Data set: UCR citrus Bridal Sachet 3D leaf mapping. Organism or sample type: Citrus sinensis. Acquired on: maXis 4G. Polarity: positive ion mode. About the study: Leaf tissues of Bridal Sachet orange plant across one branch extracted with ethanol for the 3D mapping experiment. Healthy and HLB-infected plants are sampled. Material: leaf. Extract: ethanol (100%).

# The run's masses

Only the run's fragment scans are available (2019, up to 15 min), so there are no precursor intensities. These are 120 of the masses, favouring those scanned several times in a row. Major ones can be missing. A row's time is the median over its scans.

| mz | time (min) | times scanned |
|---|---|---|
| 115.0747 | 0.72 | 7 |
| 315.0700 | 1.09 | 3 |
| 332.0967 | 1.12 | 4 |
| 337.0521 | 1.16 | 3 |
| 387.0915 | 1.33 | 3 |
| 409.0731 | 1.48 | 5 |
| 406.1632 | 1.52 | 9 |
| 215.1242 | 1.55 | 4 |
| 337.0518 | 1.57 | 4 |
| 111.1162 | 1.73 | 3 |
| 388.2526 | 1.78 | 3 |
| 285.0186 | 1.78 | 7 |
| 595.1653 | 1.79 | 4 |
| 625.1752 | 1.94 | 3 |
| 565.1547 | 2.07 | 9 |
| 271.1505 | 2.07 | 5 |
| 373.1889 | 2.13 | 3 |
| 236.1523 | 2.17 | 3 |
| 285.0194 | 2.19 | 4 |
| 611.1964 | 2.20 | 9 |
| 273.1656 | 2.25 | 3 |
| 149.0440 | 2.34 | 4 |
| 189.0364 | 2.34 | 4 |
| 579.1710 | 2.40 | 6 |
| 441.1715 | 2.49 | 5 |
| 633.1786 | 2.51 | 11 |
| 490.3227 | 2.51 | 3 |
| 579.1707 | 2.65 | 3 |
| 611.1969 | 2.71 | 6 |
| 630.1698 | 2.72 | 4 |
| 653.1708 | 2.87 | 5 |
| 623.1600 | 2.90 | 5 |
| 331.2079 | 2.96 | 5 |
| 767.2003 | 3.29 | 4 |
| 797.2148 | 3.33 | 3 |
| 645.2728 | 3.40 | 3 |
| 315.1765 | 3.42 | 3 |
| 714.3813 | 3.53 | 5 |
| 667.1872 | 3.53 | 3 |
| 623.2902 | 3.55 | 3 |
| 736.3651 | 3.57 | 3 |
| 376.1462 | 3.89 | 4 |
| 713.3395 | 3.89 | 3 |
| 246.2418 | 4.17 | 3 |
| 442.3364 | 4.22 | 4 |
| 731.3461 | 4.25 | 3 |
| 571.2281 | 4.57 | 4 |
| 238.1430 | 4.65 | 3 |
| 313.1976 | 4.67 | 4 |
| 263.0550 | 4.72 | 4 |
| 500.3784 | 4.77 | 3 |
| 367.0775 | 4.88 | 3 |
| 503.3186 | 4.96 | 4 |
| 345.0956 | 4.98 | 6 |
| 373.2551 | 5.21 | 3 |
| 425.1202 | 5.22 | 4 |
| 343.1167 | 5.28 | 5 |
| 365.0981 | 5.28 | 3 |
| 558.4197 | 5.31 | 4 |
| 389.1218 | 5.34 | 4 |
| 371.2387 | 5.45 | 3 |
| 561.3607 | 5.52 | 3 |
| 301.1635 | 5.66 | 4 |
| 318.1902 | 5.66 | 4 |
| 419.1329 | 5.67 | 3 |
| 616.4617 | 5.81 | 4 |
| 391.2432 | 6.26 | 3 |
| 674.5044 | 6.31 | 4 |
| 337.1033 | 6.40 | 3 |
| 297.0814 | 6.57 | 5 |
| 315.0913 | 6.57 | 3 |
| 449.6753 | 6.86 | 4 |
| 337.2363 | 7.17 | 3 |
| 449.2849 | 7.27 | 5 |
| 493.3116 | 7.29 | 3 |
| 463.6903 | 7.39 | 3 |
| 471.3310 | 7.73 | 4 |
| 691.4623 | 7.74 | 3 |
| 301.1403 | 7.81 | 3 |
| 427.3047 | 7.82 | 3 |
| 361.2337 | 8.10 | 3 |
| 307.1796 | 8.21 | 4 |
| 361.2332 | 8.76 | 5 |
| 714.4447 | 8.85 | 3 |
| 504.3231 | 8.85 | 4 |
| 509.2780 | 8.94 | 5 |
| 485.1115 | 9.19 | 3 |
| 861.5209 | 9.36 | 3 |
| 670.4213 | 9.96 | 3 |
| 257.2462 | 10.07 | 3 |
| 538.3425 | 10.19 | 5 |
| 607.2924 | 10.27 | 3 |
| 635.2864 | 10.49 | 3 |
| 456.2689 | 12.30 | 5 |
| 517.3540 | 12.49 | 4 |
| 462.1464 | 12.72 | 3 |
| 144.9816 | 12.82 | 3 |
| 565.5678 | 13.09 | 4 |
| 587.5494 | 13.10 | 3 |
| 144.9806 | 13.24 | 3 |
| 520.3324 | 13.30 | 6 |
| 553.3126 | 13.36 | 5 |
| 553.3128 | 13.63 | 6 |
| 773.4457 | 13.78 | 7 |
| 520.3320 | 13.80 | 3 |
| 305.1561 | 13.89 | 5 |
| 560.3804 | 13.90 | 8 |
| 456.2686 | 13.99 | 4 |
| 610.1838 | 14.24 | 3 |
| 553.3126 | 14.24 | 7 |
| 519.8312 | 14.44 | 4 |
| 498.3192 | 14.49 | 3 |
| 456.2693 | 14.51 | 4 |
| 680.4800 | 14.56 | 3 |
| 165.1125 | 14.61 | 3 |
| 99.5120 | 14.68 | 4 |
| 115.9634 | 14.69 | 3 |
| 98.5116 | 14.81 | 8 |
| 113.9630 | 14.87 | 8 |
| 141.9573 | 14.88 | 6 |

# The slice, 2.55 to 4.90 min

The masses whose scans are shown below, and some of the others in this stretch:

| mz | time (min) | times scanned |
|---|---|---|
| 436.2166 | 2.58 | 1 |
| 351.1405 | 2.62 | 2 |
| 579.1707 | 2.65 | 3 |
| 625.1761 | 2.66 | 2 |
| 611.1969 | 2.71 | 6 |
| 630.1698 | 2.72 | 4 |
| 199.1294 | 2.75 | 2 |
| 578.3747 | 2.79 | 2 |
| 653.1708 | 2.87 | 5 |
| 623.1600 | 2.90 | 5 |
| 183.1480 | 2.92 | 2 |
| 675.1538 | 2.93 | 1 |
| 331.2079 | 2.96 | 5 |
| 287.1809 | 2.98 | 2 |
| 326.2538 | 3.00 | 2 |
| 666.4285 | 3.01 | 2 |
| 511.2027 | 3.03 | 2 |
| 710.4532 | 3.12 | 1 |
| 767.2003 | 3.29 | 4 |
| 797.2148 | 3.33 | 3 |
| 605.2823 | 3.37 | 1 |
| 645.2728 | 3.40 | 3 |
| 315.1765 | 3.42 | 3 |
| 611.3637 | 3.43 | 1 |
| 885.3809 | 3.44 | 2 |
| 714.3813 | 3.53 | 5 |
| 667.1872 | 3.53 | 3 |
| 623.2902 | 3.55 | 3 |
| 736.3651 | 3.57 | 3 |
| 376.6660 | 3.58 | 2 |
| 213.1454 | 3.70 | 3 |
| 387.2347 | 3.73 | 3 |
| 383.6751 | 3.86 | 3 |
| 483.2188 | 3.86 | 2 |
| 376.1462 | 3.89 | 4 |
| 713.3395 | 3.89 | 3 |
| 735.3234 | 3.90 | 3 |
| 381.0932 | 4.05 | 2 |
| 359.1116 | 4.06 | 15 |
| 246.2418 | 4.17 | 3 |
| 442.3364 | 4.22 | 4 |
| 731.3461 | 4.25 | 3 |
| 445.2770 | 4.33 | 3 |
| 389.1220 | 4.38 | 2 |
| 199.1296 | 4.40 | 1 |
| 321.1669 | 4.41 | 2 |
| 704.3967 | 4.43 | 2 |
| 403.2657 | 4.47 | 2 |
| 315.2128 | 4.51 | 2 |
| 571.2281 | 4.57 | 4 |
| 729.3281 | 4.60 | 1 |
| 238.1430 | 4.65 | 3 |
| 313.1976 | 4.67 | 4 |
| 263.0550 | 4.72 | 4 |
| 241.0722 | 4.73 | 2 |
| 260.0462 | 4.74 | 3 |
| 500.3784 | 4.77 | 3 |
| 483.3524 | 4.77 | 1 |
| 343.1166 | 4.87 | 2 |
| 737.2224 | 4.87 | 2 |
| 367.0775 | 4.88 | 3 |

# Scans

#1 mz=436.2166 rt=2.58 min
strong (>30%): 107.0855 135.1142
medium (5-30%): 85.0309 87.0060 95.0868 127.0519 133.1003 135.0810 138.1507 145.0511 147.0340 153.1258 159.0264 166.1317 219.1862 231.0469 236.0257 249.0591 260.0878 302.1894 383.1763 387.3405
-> Ion formula probably C19H34NO10+.

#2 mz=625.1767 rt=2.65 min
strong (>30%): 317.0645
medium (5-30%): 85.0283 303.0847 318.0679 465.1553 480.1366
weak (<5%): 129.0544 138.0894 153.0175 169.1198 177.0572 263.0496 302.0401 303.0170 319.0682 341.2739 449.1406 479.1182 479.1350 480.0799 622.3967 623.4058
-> The ion is C28H33O16+. Likely class: Flavonoids.
Assigned peaks:
- 85.0283 = C4H5O2+
- 129.0544 = C6H9O3+
- 153.0175 = C7H5O4+
- 303.0847 = C16H15O6+
- 317.0645 = C16H13O7+
- 449.1406 = C22H25O10+
- 479.1182 = C22H23O12+

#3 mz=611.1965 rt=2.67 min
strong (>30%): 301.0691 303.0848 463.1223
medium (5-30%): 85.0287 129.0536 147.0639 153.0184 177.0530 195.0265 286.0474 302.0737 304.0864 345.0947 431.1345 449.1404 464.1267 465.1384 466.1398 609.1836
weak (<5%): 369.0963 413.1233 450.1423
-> Formula C28H34O15, ion [M+H]+. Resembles Hesperidin (COc1ccc(C2CC(=O)c3c(O)cc(OC4OC(COC5OC(C)C(O)C(O)C5O)C(O)C(O)C4O)cc3O2)cc1O) but not peak for peak; possibly an isomer. Ambiguous: Neohesperidin (COc1ccc(C2CC(=O)c3c(O)cc(OC4OC(CO)C(O)C(O)C4OC4OC(C)C(O)C(O)C4O)cc3O2)cc1O) fits too. Class: Phenylpropanoids and polyketides > Flavonoids.
Assigned peaks:
- 85.0287 = C4H5O2+
- 129.0536 = C6H9O3+
- 153.0184 = C7H5O4+
- 177.0530 = C10H9O3+
- 195.0265 = C9H7O5+
- 301.0691 = C16H13O6+
- 303.0848 = C16H15O6+
- 345.0947 = C18H17O7+
- 369.0963 = C20H17O7+
- 413.1233 = C22H21O8+
- 431.1345 = C22H23O9+
- 449.1404 = C22H25O10+
- 465.1384 = C22H25O11+

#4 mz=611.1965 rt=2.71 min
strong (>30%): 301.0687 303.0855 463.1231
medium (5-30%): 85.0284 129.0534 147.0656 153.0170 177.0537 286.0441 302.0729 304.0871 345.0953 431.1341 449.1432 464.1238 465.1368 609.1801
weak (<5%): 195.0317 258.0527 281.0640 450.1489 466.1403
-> Tentative: Hesperidin (C28H34O15, [M+H]+), COc1ccc(C2CC(=O)c3c(O)cc(OC4OC(COC5OC(C)C(O)C(O)C5O)C(O)C(O)C4O)cc3O2)cc1O, or a close isomer. Alternative with the same formula: Neohesperidin (COc1ccc(C2CC(=O)c3c(O)cc(OC4OC(CO)C(O)C(O)C4OC4OC(C)C(O)C(O)C4O)cc3O2)cc1O). Belongs to Phenylpropanoids and polyketides > Flavonoids.
Assigned peaks:
- 85.0284 = C4H5O2+
- 129.0534 = C6H9O3+
- 153.0170 = C7H5O4+
- 177.0537 = C10H9O3+
- 281.0640 = C13H13O7+
- 301.0687 = C16H13O6+
- 303.0855 = C16H15O6+
- 345.0953 = C18H17O7+
- 431.1341 = C22H23O9+
- 449.1432 = C22H25O10+

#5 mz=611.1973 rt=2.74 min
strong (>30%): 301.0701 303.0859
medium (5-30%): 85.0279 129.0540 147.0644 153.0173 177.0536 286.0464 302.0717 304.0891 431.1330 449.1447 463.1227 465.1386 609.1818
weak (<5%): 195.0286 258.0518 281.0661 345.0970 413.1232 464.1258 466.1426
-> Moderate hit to Hesperidin, COc1ccc(C2CC(=O)c3c(O)cc(OC4OC(COC5OC(C)C(O)C(O)C5O)C(O)C(O)C4O)cc3O2)cc1O; C28H34O15 as [M+H]+. The formula is firmer than the structure. Alternative with the same formula: Neohesperidin (COc1ccc(C2CC(=O)c3c(O)cc(OC4OC(CO)C(O)C(O)C4OC4OC(C)C(O)C(O)C4O)cc3O2)cc1O). Class: Flavonoids.
Assigned peaks:
- 85.0279 = C4H5O2+
- 129.0540 = C6H9O3+
- 153.0173 = C7H5O4+
- 177.0536 = C10H9O3+
- 195.0286 = C9H7O5+
- 281.0661 = C13H13O7+
- 301.0701 = C16H13O6+
- 303.0859 = C16H15O6+
- 345.0970 = C18H17O7+
- 413.1232 = C22H21O8+
- 431.1330 = C22H23O9+
- 449.1447 = C22H25O10+
- 465.1386 = C22H25O11+

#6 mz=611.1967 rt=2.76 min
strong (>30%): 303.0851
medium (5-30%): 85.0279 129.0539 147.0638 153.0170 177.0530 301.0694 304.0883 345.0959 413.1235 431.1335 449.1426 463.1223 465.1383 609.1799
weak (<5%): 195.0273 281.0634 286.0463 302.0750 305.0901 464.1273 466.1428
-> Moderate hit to Hesperidin, COc1ccc(C2CC(=O)c3c(O)cc(OC4OC(COC5OC(C)C(O)C(O)C5O)C(O)C(O)C4O)cc3O2)cc1O; C28H34O15 as [M+H]+. The formula is firmer than the structure. The isomer Neohesperidin (COc1ccc(C2CC(=O)c3c(O)cc(OC4OC(CO)C(O)C(O)C4OC4OC(C)C(O)C(O)C4O)cc3O2)cc1O) fits about as well. Compound class: Flavonoids.
Assigned peaks:
- 85.0279 = C4H5O2+
- 129.0539 = C6H9O3+
- 147.0638 = C6H11O4+
- 153.0170 = C7H5O4+
- 177.0530 = C10H9O3+
- 195.0273 = C9H7O5+
- 303.0851 = C16H15O6+
- 345.0959 = C18H17O7+
- 431.1335 = C22H23O9+
- 449.1426 = C22H25O10+
- 465.1383 = C22H25O11+

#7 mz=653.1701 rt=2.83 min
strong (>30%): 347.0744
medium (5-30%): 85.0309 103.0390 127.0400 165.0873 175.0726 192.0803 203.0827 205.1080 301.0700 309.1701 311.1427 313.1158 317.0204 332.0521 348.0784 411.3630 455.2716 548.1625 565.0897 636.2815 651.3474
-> The ion is C29H33O17+. Likely class: Flavonoids.
Assigned peaks:
- 103.0390 = C4H7O3+
- 127.0400 = C6H7O3+
- 205.1080 = C9H17O5+
- 301.0700 = C16H13O6+
- 309.1701 = C17H25O5+
- 311.1427 = C23H19O+
- 347.0744 = C17H15O8+

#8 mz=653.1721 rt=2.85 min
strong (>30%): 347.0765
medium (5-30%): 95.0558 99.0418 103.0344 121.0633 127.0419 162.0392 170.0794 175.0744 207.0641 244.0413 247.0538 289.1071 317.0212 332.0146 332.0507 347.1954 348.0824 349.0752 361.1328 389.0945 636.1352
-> The ion is C29H33O17+.
Assigned peaks:
- 121.0633 = C8H9O+
- 175.0744 = C11H11O2+
- 207.0641 = C11H11O4+
- 289.1071 = C16H17O5+
- 347.0765 = C17H15O8+
- 349.0752 = C13H17O11+
- 389.0945 = C12H21O14+

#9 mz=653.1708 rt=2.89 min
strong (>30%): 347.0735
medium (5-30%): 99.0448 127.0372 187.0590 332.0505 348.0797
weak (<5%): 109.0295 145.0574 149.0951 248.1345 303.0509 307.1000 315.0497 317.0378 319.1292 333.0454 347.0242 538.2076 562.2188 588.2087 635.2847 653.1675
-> Ion C29H33O17+, likely [M+H]+ of C29H32O17; structure open.
Assigned peaks:
- 99.0448 = C5H7O2+
- 127.0372 = C6H7O3+
- 187.0590 = C8H11O5+
- 347.0242 = C12H11O12+
- 347.0735 = C17H15O8+
- 653.1675 = precursor
Chance of each structure for C29H32O17 [M+H]+:
- 0.29 COc1cc(-c2oc3c(OC)c(O)cc(O)c3c(=O)c2OC2OC(COC(=O)CC(C)(O)CC(=O)O)C(O)C(O)C2O)ccc1O
- 0.07 COc1cc(-c2oc3cc(O)c(OC)c(O)c3c(=O)c2OC2OC(COC(=O)CC(C)(O)CC(=O)O)C(O)C(O)C2O)ccc1O (in silico)
- 0.64 other

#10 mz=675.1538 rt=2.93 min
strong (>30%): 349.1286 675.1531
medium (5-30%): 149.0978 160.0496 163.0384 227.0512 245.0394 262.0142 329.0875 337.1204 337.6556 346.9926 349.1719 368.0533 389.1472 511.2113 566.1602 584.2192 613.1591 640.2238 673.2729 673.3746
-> Appears at about the same time as scan 9, and the two masses fit one molecule, C29H32O17, as [M+H]+ there and [M+Na]+ here. That would make the ion C29H32NaO17+.
Assigned peaks:
- 163.0384 = C9H7O3+
- 227.0512 = C8H12NaO6+
- 329.0875 = C14H17O9+
- 349.1286 = C18H21O7+
- 675.1531 = precursor

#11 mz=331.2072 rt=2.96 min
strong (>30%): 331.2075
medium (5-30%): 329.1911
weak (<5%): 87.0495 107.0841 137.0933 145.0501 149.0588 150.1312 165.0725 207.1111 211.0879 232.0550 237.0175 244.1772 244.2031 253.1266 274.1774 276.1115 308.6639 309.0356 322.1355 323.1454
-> Ion formula probably C15H32NaO6+. Another ion of the same compound would help confirm this.

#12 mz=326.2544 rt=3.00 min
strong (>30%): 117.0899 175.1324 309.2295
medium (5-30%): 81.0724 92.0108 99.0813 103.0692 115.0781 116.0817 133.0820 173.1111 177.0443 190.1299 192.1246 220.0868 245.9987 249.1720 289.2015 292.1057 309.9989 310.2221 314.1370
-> The ion is C15H36NO6+. This scan alone may not settle the call.

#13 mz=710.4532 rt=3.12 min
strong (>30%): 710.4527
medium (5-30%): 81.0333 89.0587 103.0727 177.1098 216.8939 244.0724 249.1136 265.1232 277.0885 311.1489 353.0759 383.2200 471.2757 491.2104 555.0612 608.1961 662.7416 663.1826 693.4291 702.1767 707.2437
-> Ion formula probably C31H68NO16+. This scan alone may not settle the call.

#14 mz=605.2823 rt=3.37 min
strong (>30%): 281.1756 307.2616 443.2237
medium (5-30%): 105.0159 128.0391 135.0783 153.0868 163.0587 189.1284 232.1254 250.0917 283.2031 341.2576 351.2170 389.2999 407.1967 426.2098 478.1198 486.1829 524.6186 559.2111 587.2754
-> Mass differences fit C12H20O10 to 281.1756. Tentative formulas, best first: C29H41N4O10+ 0.14. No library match.

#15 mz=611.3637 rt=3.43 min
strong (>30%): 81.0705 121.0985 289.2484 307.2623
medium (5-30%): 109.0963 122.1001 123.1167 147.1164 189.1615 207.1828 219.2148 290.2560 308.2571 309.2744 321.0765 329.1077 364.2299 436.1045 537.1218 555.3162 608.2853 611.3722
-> By mass alone: 147.1164 C11H15+, 123.1167 C9H15+, 81.0705 C6H9+. Formula: undetermined. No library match.

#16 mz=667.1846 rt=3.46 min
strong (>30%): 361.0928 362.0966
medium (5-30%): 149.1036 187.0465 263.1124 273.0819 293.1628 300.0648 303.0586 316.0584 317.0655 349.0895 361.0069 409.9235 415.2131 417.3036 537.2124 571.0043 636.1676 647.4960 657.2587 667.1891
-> Ion formula probably C30H35O17+.
Assigned peaks:
- 263.1124 = C11H19O7+
- 273.0819 = C8H17O10+
- 317.0655 = C16H13O7+
- 349.0895 = C17H17O8+
- 415.2131 = C24H31O6+
- 667.1891 = precursor

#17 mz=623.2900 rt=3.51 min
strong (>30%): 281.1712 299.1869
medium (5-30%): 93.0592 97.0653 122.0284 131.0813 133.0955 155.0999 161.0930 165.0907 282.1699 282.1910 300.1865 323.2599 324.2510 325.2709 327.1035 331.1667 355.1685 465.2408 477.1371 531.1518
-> Mass differences fit C12H20O10 to 299.1869. By mass alone: 133.0955 C5H13N2O2+. Formula: undetermined. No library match.

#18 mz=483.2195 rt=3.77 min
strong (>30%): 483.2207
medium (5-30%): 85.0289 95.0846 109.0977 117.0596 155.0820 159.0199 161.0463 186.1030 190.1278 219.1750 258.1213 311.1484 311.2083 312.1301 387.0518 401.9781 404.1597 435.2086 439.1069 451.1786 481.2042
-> Ion formula probably C22H36NaO10+. The call may need more than this one scan.

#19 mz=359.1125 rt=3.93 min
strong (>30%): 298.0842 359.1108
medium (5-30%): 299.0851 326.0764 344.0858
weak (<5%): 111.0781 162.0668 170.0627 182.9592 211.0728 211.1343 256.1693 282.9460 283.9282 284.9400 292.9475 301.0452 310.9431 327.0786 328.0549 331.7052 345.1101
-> Ion C19H19O7+, likely [M+H]+ of C19H18O7; structure open. Likely class: Flavonoids.
Assigned peaks:
- 211.0728 = C14H11O2+
- 359.1108 = precursor
Chance of each structure for C19H18O7 [M+H]+:
- 0.24 COc1cc(OC)c2c(=O)c(O)c(-c3ccc(OC)c(OC)c3)oc2c1
- 0.05 8-Hydroxy-5,7,3',4'-tetramethoxy-4-phenylcoumarin, COc1ccc(-c2cc(=O)oc3c(O)c(OC)cc(OC)c23)cc1OC
- 0.04 3'-Hydroxy-4',5',7,8-tetramethoxyflavone, COc1cc(-c2cc(=O)c3ccc(OC)c(OC)c3o2)cc(O)c1OC
- 0.67 other

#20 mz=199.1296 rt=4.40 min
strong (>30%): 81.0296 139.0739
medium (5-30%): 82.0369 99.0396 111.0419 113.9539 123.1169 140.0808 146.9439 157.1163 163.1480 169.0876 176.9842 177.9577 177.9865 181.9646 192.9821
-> Formula: undetermined. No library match.

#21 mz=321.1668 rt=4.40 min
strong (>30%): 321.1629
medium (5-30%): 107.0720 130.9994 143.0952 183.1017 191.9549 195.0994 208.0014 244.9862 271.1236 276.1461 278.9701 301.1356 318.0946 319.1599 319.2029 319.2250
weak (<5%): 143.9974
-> Ion formula probably C16H26NaO5+. Another ion of the same compound would help confirm this.

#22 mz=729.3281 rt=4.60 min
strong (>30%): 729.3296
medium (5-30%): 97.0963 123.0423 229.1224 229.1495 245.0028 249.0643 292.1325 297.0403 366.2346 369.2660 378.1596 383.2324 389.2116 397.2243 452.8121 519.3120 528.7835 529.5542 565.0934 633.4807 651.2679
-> Ion formula probably C33H54NaO16+. Another ion of the same compound would help confirm this.

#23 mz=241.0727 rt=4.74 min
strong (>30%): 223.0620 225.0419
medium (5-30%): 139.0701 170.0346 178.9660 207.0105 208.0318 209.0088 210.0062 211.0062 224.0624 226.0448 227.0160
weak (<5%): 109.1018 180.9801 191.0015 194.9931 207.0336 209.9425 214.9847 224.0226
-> Reads as siloxane background ion.

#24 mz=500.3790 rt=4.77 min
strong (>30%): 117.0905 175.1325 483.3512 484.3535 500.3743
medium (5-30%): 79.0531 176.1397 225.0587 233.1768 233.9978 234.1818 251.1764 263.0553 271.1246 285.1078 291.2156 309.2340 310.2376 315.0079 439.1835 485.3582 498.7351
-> Likely PPG (8), CC(O)COC(C)COC(C)COC(C)COC(C)COC(C)COC(C)COC(C)CO or a close isomer (C24H50O9, [M+NH4]+). Likely class: Organooxygen compounds.
Assigned peaks:
- 79.0531 = C6H7+
- 117.0905 = C6H13O2+
- 175.1325 = C9H19O3+
- 225.0587 = C7H13O8+
- 251.1764 = C19H23+
- 483.3512 = C24H51O9+ (NH3 lost)
- 500.3743 = precursor
Chance of each structure for C24H50O9 [M+NH4]+:
- 0.42 PPG (8), CC(O)COC(C)COC(C)COC(C)COC(C)COC(C)COC(C)COC(C)CO
- 0.08 CC(O)COC(C)COC(C)COC(C)COCC(C)OCC(C)OCC(C)OCC(C)O
- 0.04 OCCCOCCCOCCCOCCCOCCCOCCCOCCCOCCCO
- 0.46 other

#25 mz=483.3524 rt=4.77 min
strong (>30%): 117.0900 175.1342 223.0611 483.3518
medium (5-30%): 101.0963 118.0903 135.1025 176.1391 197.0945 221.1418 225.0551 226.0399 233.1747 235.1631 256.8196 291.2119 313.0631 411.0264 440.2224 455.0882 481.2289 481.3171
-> Appears at about the same time as scan 24, and the two masses fit one molecule, C24H50O9, as [M+NH4]+ there and [M+H]+ here. [M+H]+ of C24H50O9, probably PPG (8), CC(O)COC(C)COC(C)COC(C)COC(C)COC(C)COC(C)COC(C)CO.

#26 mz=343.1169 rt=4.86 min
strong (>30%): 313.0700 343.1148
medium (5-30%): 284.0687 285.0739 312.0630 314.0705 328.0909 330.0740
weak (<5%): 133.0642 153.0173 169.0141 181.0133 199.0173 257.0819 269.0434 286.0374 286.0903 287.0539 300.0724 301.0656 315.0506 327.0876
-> C19H18O6, [M+H]+: 6-Demethoxytangeretin or an isomer (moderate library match). COc1ccc(-c2cc(=O)c3c(OC)cc(OC)c(OC)c3o2)cc1. Class: Flavonoids.
Assigned peaks:
- 133.0642 = C9H9O+
- 153.0173 = C7H5O4+
- 181.0133 = C8H5O5+
- 257.0819 = C15H13O4+ (C4H6O2 lost)
- 285.0739 = C16H13O5+ (C3H6O lost)
- 313.0700 = C17H13O6+ (C2H6 lost)
- 327.0876 = C18H15O6+ (CH4 lost)
- 343.1148 = precursor

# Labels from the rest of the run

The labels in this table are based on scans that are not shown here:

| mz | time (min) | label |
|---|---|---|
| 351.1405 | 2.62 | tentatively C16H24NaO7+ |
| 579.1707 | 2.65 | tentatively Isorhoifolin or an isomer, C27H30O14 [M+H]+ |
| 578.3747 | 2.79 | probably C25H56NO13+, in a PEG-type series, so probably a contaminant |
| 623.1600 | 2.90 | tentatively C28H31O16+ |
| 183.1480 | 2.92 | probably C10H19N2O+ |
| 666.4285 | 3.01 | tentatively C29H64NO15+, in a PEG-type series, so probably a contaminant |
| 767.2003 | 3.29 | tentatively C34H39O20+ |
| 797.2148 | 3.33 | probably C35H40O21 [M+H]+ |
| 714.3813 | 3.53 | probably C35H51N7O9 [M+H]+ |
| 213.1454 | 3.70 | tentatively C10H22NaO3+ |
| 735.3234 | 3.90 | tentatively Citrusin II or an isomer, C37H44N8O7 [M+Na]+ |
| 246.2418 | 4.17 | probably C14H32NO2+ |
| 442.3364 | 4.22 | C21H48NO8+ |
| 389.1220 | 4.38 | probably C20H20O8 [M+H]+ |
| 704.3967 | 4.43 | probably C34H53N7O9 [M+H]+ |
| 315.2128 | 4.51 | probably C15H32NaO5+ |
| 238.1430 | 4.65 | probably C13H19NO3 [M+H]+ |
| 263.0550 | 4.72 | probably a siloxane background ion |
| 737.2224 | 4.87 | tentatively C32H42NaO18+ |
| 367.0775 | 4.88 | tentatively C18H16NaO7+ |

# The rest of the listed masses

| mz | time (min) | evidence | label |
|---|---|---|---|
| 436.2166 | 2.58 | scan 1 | tentatively C19H34NO10+ |
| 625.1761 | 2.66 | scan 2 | C28H33O16+ |
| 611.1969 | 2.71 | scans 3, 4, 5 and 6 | tentatively Hesperidin or an isomer, C28H34O15 [M+H]+ |
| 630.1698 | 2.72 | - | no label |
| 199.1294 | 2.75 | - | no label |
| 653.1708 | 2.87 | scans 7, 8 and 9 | probably C29H32O17 [M+H]+ |
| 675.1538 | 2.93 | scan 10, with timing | probably [M+Na]+ of the molecule that gives 653.1708 (C29H32O17) |
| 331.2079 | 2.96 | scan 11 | tentatively C15H32NaO6+ |
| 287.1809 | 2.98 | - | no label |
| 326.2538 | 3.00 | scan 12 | probably C15H36NO6+ |
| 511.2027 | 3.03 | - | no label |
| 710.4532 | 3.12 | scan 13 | tentatively C31H68NO16+, in a PEG-type series, so probably a contaminant |
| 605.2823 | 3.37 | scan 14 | no label |
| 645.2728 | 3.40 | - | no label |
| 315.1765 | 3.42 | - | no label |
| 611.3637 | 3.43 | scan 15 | no label |
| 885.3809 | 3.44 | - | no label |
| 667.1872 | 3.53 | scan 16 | tentatively C30H35O17+ |
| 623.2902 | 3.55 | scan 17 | no label |
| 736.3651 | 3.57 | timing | probably [M+Na]+ of the molecule that gives 714.3813 (C35H51N7O9) |
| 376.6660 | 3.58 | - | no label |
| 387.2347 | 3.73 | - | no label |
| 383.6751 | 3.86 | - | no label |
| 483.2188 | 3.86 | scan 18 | tentatively C22H36NaO10+ |
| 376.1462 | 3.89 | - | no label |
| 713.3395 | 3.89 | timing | probably [M+H]+ of the molecule that gives 735.3234 (tentatively Citrusin II or an isomer) |
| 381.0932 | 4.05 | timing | probably [M+Na]+ of the molecule that gives 359.1116 (C19H18O7) |
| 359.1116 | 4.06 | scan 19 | probably C19H18O7 [M+H]+ |
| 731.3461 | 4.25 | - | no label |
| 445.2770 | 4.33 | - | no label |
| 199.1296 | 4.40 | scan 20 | no label |
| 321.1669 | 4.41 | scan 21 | tentatively C16H26NaO5+ |
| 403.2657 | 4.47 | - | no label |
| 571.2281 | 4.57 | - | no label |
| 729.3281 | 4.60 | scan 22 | tentatively C33H54NaO16+ |
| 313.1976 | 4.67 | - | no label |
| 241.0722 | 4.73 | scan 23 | probably a siloxane background ion |
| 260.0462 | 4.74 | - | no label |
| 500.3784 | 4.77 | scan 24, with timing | probably [M+NH4]+ of the molecule that gives 483.3524 (likely PPG (8)), usually a lab contaminant |
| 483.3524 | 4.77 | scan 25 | likely PPG (8), C24H50O9 [M+H]+, usually a lab contaminant |
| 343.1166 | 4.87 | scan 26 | tentatively 6-Demethoxytangeretin or an isomer, C19H18O6 [M+H]+ |

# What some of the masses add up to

- At 2.87 min, 2 masses probably come from one molecule, C29H32O17: 653.1708 [M+H]+ and 675.1538 [M+Na]+.
- At 3.53 min, 2 masses probably come from one molecule, C35H51N7O9: 714.3813 [M+H]+ and 736.3651 [M+Na]+.
- At 3.90 min, 2 masses probably come from one molecule, tentatively Citrusin II or an isomer (C37H44N8O7): 735.3234 [M+Na]+ and 713.3395 [M+H]+.
- At 4.06 min, 2 masses probably come from one molecule, C19H18O7: 359.1116 [M+H]+ and 381.0932 [M+Na]+.
- At 4.77 min, 2 masses probably come from one molecule, likely PPG (8) (C24H50O9), usually a lab contaminant: 483.3524 [M+H]+ and 500.3784 [M+NH4]+.